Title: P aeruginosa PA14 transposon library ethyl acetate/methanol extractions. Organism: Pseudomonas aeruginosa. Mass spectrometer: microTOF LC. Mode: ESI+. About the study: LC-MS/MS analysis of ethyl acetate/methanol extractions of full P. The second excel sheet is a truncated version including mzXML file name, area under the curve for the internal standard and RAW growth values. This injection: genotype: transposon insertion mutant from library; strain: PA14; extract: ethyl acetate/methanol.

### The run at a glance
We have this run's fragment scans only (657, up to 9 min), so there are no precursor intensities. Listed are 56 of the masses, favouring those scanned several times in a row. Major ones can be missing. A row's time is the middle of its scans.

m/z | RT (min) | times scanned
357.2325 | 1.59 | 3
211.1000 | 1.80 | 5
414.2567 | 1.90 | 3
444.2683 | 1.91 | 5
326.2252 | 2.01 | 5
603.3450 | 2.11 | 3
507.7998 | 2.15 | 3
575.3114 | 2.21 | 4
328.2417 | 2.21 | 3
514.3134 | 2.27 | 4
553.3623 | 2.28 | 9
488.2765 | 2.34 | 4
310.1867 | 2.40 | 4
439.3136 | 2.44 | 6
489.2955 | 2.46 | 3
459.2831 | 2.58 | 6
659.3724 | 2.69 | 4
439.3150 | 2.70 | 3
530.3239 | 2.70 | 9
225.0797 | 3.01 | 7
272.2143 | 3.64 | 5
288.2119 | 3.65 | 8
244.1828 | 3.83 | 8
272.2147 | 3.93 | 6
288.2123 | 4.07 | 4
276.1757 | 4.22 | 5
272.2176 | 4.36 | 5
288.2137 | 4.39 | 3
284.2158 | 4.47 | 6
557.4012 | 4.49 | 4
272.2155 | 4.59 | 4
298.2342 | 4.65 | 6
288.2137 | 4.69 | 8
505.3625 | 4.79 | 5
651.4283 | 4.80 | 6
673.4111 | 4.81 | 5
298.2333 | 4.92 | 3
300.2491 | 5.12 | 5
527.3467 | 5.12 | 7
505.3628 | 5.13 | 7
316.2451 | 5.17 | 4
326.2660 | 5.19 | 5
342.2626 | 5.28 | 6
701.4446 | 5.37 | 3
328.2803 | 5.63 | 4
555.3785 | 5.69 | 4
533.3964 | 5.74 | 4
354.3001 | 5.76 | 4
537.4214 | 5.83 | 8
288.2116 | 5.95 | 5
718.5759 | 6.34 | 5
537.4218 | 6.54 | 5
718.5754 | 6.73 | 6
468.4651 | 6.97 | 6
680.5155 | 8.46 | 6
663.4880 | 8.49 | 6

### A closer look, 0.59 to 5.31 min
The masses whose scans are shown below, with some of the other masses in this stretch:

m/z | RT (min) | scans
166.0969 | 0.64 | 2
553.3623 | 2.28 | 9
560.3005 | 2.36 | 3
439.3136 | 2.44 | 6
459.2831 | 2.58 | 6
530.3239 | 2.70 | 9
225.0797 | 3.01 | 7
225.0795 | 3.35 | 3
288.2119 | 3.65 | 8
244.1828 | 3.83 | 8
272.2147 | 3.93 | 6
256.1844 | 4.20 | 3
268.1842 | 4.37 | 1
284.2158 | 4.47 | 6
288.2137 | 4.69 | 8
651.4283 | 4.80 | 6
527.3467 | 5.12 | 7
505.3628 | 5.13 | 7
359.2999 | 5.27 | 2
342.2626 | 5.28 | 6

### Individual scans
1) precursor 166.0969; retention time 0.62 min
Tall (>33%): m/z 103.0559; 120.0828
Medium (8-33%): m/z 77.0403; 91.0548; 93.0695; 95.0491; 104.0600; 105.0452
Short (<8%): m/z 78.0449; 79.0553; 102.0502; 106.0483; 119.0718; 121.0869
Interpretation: Ion C8H12N3O+, likely [M+H]+ of C8H11N3O; structure open. Some main peaks are unassigned, so the spectrum may be mixed.

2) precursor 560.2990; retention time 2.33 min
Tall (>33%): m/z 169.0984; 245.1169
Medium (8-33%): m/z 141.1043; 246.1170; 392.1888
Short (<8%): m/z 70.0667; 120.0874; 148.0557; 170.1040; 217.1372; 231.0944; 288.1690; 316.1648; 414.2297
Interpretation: Ion C24H42N5O10+, likely [M+H]+ of C24H41N5O10; structure open. Class: Polypeptides. A better scan would help confirm this.
Structure candidates for C24H41N5O10 [M+H]+, most likely first:
CCC(C)C(NC(=O)C(CCC(=O)O)NC(=O)C(N)C(C)O)C(=O)N1CCCC1C(=O)NC(C(=O)O)C(C)O (in silico): 0.10
CC(C)CC(NC(=O)C(CCC(=O)O)NC(=O)C(N)C(C)O)C(=O)N1CCCC1C(=O)NC(C(=O)O)C(C)O (in silico): 0.06
not listed: 0.84
Peaks:
70.0667 C4H8N+
169.0984 C8H13N2O2+
245.1169 C15H17O3+
246.1170 C8H16N5O4+
316.1648 C12H22N5O5+
392.1888 C17H30NO9+

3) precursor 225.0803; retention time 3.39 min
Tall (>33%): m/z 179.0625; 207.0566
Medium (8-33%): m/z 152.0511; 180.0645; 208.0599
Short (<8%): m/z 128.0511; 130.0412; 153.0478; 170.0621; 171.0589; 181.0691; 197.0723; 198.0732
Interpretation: Tentative composition C12H9N4O+. Some main peaks are unassigned, so the spectrum may be mixed.

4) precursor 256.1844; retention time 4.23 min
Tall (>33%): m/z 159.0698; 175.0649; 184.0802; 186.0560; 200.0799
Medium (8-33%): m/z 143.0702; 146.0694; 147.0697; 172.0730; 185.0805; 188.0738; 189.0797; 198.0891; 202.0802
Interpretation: Likely calcium adduct ion: CaC12H28N2O+. A better scan would help confirm this.

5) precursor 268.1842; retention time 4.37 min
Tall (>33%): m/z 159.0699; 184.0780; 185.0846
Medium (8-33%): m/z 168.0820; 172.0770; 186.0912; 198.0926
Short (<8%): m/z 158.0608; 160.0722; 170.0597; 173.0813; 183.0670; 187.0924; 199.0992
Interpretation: Likely calcium adduct ion: CaC13H28N2O+.

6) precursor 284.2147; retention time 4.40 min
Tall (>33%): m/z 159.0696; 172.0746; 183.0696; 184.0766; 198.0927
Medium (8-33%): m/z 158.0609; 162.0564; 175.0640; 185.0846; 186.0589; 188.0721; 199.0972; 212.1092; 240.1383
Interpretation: Likely calcium adduct ion: CaC14H32N2O+.

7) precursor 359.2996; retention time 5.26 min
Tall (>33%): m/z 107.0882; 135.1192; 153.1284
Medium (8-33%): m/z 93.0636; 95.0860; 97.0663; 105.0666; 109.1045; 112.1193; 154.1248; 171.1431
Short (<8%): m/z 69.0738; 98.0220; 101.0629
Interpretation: Tentative composition C24H39O2+. Some main peaks are unassigned, so the spectrum may be mixed.

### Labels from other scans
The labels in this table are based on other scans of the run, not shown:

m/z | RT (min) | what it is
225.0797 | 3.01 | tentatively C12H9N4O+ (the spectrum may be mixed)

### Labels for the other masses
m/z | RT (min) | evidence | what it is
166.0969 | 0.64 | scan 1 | probably C8H11N3O [M+H]+ (the spectrum may be mixed)
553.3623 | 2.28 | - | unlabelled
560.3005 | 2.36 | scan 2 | probably C24H41N5O10 [M+H]+
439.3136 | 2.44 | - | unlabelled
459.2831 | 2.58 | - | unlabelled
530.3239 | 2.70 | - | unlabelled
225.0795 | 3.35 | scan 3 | tentatively C12H9N4O+ (the spectrum may be mixed)
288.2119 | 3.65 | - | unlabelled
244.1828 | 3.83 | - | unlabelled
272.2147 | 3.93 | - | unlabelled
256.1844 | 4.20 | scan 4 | probably a calcium adduct ion
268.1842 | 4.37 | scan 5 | probably a calcium adduct ion
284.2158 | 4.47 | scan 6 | probably a calcium adduct ion
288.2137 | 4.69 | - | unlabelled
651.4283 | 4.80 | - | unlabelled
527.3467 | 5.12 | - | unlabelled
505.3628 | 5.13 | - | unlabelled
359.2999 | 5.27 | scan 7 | tentatively C24H39O2+ (the spectrum may be mixed)
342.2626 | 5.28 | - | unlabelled